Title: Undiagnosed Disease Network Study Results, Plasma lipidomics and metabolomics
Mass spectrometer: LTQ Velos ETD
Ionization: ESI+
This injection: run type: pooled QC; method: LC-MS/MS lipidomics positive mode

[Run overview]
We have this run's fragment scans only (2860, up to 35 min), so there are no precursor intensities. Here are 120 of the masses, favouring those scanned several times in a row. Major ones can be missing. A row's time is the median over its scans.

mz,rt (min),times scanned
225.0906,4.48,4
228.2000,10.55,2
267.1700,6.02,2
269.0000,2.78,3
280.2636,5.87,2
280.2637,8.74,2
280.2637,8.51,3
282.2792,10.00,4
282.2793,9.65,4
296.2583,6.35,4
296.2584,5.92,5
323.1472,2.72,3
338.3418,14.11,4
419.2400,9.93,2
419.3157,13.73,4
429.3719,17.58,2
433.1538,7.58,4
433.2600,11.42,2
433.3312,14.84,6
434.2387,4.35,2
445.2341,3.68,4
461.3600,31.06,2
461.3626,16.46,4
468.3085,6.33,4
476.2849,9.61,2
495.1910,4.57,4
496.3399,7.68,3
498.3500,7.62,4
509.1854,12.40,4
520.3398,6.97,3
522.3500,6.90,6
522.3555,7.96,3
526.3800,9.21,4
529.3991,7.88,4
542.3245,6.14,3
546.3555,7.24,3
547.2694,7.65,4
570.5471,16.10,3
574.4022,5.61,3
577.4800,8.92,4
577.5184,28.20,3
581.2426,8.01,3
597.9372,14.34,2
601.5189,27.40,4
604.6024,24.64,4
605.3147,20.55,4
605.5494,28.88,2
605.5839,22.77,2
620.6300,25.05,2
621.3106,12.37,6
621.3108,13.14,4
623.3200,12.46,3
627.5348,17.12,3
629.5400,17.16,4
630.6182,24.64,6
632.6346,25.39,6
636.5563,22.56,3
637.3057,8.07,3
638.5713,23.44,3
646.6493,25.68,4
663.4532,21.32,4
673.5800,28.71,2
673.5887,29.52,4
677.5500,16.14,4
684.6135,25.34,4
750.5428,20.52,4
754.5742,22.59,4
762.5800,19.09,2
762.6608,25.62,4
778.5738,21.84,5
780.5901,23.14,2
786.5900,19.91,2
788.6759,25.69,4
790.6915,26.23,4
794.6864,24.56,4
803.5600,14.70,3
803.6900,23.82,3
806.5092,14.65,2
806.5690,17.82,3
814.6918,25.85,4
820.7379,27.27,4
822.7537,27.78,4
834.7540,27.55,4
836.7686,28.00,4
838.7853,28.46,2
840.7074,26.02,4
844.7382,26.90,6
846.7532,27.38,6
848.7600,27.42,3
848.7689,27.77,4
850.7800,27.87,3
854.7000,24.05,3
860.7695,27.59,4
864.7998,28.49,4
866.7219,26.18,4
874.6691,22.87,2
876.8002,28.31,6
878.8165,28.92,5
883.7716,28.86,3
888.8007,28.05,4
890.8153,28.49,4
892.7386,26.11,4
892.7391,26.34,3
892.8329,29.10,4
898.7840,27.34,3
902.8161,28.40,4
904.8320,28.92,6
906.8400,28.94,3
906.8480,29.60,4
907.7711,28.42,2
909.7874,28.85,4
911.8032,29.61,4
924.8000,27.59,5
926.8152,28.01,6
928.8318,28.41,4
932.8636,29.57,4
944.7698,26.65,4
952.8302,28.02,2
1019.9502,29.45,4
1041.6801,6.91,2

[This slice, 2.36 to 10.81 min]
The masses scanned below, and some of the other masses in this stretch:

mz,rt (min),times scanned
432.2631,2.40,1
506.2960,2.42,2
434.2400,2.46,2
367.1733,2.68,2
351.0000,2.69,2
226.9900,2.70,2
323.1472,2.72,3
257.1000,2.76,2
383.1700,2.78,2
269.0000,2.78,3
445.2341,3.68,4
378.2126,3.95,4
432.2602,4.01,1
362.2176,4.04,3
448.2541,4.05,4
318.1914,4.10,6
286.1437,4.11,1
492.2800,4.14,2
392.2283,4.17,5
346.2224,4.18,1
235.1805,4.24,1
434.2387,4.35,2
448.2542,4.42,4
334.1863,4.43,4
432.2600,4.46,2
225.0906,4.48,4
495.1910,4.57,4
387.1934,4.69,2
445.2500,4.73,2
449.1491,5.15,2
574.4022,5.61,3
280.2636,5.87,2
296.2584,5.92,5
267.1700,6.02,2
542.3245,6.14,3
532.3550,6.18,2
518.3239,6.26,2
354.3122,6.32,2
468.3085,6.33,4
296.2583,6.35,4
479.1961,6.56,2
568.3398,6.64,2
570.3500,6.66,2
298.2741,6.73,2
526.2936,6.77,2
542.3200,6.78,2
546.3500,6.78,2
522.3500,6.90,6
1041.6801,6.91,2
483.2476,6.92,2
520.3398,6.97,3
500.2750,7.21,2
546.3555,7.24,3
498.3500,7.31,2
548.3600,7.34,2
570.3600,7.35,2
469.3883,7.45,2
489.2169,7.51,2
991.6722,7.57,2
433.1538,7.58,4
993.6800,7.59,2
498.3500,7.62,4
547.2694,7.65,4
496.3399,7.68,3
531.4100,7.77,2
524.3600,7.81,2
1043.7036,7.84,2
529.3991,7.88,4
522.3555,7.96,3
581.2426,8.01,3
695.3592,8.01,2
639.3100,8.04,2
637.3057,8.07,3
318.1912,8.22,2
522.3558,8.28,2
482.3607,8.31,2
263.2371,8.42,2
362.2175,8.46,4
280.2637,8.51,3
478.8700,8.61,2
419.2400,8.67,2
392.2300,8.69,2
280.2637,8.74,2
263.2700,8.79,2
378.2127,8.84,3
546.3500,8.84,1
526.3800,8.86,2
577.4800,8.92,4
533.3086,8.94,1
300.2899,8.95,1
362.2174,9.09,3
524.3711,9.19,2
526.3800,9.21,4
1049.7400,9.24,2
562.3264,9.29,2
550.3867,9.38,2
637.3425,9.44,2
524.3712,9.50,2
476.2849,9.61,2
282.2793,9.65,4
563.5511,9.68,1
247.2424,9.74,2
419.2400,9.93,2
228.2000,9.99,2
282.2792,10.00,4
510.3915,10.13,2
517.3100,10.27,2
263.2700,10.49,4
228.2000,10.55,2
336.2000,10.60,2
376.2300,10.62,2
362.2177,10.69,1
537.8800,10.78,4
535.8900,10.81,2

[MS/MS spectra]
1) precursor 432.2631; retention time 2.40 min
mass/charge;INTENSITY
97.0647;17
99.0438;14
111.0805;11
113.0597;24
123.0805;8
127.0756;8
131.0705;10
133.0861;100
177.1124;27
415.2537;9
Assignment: By mass alone: 133.0861 C6H13O3+, 131.0705 C6H11O3+, 127.0756 C7H11O2+, 123.0805 C8H11O+, 113.0597 C6H9O2+, 111.0805 C7H11O+, 97.0647 C6H9O+. Possible markers: 133.0861 (polyethylene glycol unit).

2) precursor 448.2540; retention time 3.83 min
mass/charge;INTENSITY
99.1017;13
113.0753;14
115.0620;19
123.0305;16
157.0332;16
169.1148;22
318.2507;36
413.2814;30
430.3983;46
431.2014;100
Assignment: Tentative composition C21H38NO9+. Another ion of the same compound would help confirm this. Much of the strong signal is not assigned to this ion.

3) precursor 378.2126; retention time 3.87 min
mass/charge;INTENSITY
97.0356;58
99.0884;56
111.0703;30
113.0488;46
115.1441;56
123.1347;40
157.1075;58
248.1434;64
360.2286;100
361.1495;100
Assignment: Tentative composition C17H32NO8+. This scan alone may not settle the call.

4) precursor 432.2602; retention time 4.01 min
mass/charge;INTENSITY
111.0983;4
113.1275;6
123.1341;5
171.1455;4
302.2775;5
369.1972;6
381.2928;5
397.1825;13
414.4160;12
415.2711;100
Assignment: Tentative composition C21H38NO8+. This scan alone may not settle the call. Much of the strong signal is not assigned to this ion.

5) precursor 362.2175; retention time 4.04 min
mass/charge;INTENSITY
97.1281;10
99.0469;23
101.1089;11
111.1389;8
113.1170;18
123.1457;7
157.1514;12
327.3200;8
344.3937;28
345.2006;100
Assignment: Composition C17H32NO7+; not identified further. This scan alone may not settle the call. Much of the strong signal is not assigned to this ion.

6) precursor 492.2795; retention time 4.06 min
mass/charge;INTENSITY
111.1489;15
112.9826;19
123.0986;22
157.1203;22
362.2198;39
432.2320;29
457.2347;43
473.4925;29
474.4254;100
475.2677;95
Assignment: Composition C23H42NO10+; not identified further. This scan alone may not settle the call.

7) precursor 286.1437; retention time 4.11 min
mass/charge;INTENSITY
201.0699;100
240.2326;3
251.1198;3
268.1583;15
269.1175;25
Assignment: Tentative composition C17H20NO3+. This scan alone may not settle the call.
Annotated peaks:
m/z 201.0699 C16H9+
m/z 269.1175 C17H17O3+

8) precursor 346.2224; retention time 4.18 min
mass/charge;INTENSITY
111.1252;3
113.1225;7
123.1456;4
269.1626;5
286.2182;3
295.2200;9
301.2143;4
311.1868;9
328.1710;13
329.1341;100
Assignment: Composition C17H32NO6+; not identified further. This scan alone may not settle the call. Much of the strong signal is not assigned to this ion.

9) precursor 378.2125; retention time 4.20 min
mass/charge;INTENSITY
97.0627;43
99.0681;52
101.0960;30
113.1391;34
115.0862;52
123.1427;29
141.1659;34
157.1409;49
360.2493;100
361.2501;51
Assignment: By mass alone: 115.0862 C5H11N2O+, 101.0960 C6H13O+.

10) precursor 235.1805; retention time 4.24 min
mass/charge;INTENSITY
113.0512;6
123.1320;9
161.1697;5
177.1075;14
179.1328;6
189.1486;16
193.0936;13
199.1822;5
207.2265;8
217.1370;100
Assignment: Tentative composition C14H23N2O+. This scan alone may not settle the call.

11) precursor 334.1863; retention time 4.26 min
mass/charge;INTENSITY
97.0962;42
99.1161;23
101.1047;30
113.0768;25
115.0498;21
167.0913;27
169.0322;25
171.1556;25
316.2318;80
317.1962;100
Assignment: Composition C15H28NO7+; not identified further. This scan alone may not settle the call.

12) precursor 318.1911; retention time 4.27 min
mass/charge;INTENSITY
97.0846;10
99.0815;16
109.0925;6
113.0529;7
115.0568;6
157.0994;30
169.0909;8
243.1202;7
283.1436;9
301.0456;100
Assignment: Composition C15H28NO6+; not identified further. This scan alone may not settle the call. Much of the strong signal is not assigned to this ion.

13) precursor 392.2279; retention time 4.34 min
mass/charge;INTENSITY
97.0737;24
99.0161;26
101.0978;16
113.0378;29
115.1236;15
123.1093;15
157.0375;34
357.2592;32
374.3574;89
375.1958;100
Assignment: Tentative composition C18H34NO8+. This scan alone may not settle the call.

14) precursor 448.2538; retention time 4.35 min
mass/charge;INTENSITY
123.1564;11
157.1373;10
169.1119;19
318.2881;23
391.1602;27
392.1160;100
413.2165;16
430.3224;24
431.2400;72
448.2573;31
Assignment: Mass differences fit H2O + NH3 to 413.2165.

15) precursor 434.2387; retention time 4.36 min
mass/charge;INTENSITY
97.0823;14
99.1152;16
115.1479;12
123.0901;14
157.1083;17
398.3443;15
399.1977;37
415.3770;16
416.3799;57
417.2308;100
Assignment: Tentative composition C20H36NO9+. This scan alone may not settle the call.

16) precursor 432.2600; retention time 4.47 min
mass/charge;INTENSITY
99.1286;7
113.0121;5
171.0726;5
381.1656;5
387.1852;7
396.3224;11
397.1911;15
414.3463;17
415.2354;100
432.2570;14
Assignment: Unassigned.

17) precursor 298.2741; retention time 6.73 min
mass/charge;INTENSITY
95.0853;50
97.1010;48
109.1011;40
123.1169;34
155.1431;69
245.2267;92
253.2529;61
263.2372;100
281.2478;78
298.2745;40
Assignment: Composition C18H36NO2+; not identified further. Class: Fatty Acyls.
Annotated peaks:
m/z 95.0853 C7H11+
m/z 97.1010 C7H13+
m/z 109.1011 C8H13+
m/z 123.1169 C9H15+
m/z 155.1431 C10H19O+
m/z 245.2267 C18H29+
m/z 253.2529 C17H33O+
m/z 263.2372 C18H31O+
m/z 281.2478 C18H33O2+
m/z 298.2745 C18H36NO2+ precursor
Structure candidates for C18H35NO2 [M+H]+, most likely first:
CCCCCCCCCC(=O)CCCCCCCC(N)=O (in silico) 13%
10-oxooctadecanamide, CCCCCCCCC(=O)CCCCCCCCC(N)=O 3%
other 84%

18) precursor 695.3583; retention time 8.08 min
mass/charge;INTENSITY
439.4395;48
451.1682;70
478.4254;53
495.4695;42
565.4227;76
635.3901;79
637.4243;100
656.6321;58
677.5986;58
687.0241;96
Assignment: Tentative composition C35H57N2O8P2+. Another ion of the same compound would help confirm this.

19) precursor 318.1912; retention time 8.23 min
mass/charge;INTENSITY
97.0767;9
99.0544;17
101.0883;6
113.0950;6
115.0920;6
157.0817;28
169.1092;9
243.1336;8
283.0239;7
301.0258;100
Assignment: Composition C15H28NO6+; not identified further. This scan alone may not settle the call. Much of the strong signal is not assigned to this ion.

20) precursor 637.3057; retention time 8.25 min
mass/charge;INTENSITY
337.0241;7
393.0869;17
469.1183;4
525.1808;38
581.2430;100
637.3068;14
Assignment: Tentative composition C33H51O8P2+. Another ion of the same compound would help confirm this.
Annotated peaks:
m/z 337.0241 C11H15O8P2+
m/z 393.0869 C15H23O8P2+
m/z 469.1183 C21H27O8P2+
m/z 525.1808 C25H35O8P2+
m/z 581.2430 C29H43O8P2+
m/z 637.3068 C33H51O8P2+ precursor

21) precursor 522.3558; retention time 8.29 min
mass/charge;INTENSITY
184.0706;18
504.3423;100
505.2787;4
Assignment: Composition C26H53NO7P+; not identified further. This scan alone may not settle the call.

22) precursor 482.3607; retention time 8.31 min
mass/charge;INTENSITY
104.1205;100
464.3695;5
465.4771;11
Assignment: Composition C24H53NO6P+; not identified further. This scan alone may not settle the call. Much of the strong signal is not assigned to this ion.

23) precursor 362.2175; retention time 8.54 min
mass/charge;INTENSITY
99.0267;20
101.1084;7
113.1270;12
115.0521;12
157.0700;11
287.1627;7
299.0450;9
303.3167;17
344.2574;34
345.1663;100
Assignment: Composition C17H32NO7+; not identified further. This scan alone may not settle the call.

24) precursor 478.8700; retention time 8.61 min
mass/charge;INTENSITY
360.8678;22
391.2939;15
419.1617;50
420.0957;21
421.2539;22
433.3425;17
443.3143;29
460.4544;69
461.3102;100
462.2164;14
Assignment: Likely inorganic or metal-containing ion. This scan alone may not settle the call.

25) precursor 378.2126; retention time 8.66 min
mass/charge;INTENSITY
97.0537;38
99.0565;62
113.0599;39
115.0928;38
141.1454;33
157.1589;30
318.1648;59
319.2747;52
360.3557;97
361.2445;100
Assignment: Tentative composition C17H32NO8+. This scan alone may not settle the call.

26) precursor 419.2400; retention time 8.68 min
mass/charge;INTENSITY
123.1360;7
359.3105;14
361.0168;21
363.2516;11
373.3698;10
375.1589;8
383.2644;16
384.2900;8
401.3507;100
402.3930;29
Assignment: Tentative composition C22H36NaO6+.

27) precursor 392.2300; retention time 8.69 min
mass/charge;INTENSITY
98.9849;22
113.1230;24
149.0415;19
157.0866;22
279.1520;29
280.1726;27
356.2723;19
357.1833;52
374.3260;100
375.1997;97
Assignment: By mass alone: 157.0866 C8H13O3+.

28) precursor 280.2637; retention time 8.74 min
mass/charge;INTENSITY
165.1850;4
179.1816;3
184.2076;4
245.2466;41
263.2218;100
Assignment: Composition C18H34NO+; not identified further. This scan alone may not settle the call.

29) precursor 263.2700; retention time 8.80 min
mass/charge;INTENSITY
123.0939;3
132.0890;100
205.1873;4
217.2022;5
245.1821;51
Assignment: Tentative composition C14H35N2O2+. This scan alone may not settle the call.

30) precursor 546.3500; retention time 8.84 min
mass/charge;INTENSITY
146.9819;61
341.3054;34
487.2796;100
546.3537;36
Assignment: Likely the lipid LPC 18:0 (C26H54NO7P, [M+Na]+).
Annotated peaks:
m/z 146.9819 C2H5NaO4P+
m/z 341.3054 C21H41O3+
m/z 487.2796 C23H45NaO7P+
m/z 546.3537 C26H54NNaO7P+ precursor

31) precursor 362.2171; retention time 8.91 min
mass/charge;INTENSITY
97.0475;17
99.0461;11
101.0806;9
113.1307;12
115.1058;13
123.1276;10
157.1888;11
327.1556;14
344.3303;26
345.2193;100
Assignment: Composition C17H32NO7+; not identified further. This scan alone may not settle the call.

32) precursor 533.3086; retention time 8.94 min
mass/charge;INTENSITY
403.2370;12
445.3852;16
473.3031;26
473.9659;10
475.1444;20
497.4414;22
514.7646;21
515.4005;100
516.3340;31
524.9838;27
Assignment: Tentative composition C28H46NaO8+. This scan alone may not settle the call.

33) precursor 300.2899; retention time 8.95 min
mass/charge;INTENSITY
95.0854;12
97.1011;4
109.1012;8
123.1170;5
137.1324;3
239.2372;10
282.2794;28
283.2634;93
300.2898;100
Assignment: [M+H]+ of C18H37NO2; probably Palmitoylethanolamide, CCCCCCCCCCCCCCCC(=O)NCCO or a near isomer. Class: Organonitrogen compounds.
Annotated peaks:
m/z 95.0854 C7H11+
m/z 97.1011 C7H13+
m/z 109.1012 C8H13+
m/z 123.1170 C9H15+
m/z 239.2372 C16H31O+
m/z 282.2794 C18H36NO+
m/z 283.2634 C18H35O2+
m/z 300.2898 C18H38NO2+ precursor

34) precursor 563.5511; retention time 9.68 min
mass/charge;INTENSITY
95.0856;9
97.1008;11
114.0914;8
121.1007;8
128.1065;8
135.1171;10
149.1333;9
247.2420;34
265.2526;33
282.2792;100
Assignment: Composition C36H71N2O2+; not identified further. Class: Fatty Acyls.
Annotated peaks:
m/z 95.0856 C7H11+
m/z 97.1008 C7H13+
m/z 114.0914 C6H12NO+
m/z 121.1007 C9H13+
m/z 128.1065 C7H14NO+
m/z 135.1171 C10H15+
m/z 149.1333 C11H17+
m/z 247.2420 C18H31+
m/z 265.2526 C18H33O+
m/z 282.2792 C18H36NO+

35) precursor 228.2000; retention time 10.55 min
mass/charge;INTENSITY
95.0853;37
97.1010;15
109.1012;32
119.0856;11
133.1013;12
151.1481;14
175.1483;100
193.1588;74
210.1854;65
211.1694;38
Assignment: No annotation.

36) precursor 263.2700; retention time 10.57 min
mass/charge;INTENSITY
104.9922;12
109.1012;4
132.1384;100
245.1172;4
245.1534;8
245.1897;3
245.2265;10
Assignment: Tentative composition C14H35N2O2+.
Annotated peaks:
m/z 132.1384 C7H18NO+

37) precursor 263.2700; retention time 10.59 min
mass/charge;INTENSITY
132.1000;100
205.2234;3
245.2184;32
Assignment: Tentative composition C14H35N2O2+. This scan alone may not settle the call. Much of the strong signal is not assigned to this ion.

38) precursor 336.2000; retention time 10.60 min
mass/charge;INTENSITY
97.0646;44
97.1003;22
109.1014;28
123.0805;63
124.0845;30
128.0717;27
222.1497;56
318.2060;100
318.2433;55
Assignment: By mass alone: 123.0805 C8H11O+, 109.1014 C8H13+.

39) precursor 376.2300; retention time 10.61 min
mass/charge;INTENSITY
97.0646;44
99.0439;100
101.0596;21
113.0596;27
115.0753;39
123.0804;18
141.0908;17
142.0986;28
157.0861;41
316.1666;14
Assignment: Candidate ion formulas, none certain: C16H35NNaO7+ 0.75. The first would be C16H35NO7 as [M+Na]+. Under C16H35NNaO7+: assigned product ions: 157.0861 C8H13O3+, 141.0908 C8H13O2+, 123.0804 C8H11O+, 115.0753 C6H11O2+, 113.0596 C6H9O2+, 101.0596 C5H9O2+, 99.0439 C5H7O2+, 97.0646 C6H9O+.

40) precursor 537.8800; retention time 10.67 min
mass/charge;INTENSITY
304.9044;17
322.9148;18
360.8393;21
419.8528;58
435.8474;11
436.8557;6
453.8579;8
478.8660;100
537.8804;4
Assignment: Likely inorganic or metal-containing ion.

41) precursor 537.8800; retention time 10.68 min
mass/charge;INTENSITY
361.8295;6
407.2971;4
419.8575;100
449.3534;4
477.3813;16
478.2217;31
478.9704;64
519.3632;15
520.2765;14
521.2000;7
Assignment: Likely inorganic or metal-containing ion. This scan alone may not settle the call.

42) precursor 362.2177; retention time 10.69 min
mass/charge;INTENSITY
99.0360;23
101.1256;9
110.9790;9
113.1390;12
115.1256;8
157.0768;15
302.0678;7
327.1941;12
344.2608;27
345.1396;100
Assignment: Tentative composition C17H32NO7+. This scan alone may not settle the call.

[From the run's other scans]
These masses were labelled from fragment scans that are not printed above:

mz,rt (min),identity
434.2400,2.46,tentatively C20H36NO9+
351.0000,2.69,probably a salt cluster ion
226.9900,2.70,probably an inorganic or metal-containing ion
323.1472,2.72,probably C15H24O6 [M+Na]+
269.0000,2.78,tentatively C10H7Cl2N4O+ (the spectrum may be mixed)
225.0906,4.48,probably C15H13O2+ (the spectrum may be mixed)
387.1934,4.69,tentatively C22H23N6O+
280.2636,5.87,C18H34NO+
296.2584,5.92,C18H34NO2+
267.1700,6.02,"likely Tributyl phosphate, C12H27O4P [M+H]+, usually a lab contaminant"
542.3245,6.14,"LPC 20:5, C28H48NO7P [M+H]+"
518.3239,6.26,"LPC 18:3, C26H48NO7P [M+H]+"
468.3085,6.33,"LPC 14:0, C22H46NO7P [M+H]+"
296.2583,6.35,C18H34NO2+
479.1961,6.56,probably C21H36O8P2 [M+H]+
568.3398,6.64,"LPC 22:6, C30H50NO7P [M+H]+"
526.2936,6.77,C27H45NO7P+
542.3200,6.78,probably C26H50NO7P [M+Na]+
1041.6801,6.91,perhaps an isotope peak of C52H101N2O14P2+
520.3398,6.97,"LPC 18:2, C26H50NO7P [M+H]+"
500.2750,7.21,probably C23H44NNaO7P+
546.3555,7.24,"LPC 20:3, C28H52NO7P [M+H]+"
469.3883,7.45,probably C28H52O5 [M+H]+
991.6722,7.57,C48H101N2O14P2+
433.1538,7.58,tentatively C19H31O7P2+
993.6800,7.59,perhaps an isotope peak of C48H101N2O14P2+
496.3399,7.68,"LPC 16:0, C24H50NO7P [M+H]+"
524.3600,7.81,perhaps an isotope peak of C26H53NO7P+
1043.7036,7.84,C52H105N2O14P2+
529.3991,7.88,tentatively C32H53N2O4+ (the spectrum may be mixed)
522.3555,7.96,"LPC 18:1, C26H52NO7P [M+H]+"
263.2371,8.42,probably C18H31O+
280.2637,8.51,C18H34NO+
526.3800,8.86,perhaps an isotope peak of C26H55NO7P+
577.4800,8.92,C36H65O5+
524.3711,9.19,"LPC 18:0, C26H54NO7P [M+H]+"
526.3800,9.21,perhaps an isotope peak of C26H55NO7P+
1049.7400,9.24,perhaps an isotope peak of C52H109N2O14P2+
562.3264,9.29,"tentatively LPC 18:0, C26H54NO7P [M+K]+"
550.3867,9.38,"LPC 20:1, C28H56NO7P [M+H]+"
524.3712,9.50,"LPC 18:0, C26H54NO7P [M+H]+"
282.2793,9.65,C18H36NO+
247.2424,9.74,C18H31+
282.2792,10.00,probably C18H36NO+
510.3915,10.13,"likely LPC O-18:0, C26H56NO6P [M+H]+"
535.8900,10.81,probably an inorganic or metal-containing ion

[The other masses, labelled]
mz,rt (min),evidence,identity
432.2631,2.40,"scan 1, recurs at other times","unknown (perhaps background, or a peak's tail)"
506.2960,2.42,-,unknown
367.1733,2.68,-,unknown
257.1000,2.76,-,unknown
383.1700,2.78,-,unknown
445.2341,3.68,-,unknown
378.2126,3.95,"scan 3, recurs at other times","tentatively C17H32NO8+ (perhaps background, or a peak's tail)"
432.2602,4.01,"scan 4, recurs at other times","tentatively C21H38NO8+ (the spectrum may be mixed) (perhaps background, or a peak's tail)"
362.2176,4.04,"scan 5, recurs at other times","probably C17H32NO7+ (the spectrum may be mixed) (perhaps background, or a peak's tail)"
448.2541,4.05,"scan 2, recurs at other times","tentatively C21H38NO9+ (the spectrum may be mixed) (perhaps background, or a peak's tail)"
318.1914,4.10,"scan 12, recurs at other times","probably C15H28NO6+ (the spectrum may be mixed) (perhaps background, or a peak's tail)"
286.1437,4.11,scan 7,tentatively C17H20NO3+
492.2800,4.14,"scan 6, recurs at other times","probably C23H42NO10+ (perhaps background, or a peak's tail)"
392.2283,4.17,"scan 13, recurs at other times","tentatively C18H34NO8+ (perhaps background, or a peak's tail)"
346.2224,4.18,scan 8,probably C17H32NO6+ (the spectrum may be mixed)
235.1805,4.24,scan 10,tentatively C14H23N2O+
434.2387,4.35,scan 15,tentatively C20H36NO9+
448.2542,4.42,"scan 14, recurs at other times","unknown (perhaps background, or a peak's tail)"
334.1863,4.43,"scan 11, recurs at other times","probably C15H28NO7+ (perhaps background, or a peak's tail)"
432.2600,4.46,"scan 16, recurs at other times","unknown (perhaps background, or a peak's tail)"
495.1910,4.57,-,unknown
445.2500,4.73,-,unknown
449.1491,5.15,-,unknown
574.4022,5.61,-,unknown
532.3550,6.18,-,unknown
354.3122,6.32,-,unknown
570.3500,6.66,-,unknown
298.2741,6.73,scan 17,C18H36NO2+
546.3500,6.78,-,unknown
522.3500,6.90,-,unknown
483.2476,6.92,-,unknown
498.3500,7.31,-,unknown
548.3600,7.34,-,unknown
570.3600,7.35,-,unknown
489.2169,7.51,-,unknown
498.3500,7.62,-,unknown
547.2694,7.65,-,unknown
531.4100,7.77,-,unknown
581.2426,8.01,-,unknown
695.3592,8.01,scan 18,tentatively C35H57N2O8P2+
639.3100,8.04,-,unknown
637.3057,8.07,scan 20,tentatively C33H51O8P2+
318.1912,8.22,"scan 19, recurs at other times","probably C15H28NO6+ (the spectrum may be mixed) (perhaps background, or a peak's tail)"
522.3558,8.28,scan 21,probably C26H53NO7P+
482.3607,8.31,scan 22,probably C24H53NO6P+ (the spectrum may be mixed)
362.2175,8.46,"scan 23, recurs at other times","probably C17H32NO7+ (perhaps background, or a peak's tail)"
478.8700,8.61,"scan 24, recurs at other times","probably an inorganic or metal-containing ion (perhaps background, or a peak's tail)"
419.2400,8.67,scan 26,tentatively C22H36NaO6+
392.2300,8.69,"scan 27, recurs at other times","unknown (perhaps background, or a peak's tail)"
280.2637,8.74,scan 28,probably C18H34NO+
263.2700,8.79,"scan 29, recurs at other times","tentatively C14H35N2O2+ (perhaps background, or a peak's tail)"
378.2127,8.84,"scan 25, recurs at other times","tentatively C17H32NO8+ (perhaps background, or a peak's tail)"
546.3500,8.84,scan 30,"likely LPC 18:0, C26H54NO7P [M+Na]+"
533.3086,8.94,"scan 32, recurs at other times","tentatively C28H46NaO8+ (perhaps background, or a peak's tail)"
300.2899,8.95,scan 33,"likely Palmitoylethanolamide or an isomer, C18H37NO2 [M+H]+"
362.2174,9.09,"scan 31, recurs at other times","probably C17H32NO7+ (perhaps background, or a peak's tail)"
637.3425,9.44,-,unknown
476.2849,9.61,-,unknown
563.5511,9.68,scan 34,C36H71N2O2+
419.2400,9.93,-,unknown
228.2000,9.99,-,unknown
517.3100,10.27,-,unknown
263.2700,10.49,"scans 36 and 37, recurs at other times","tentatively C14H35N2O2+ (perhaps background, or a peak's tail)"
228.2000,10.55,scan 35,unknown
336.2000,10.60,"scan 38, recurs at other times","unknown (perhaps background, or a peak's tail)"
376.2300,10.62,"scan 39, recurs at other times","unknown (perhaps background, or a peak's tail)"
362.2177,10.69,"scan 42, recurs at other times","tentatively C17H32NO7+ (perhaps background, or a peak's tail)"
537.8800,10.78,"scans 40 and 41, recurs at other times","probably an inorganic or metal-containing ion (perhaps background, or a peak's tail)"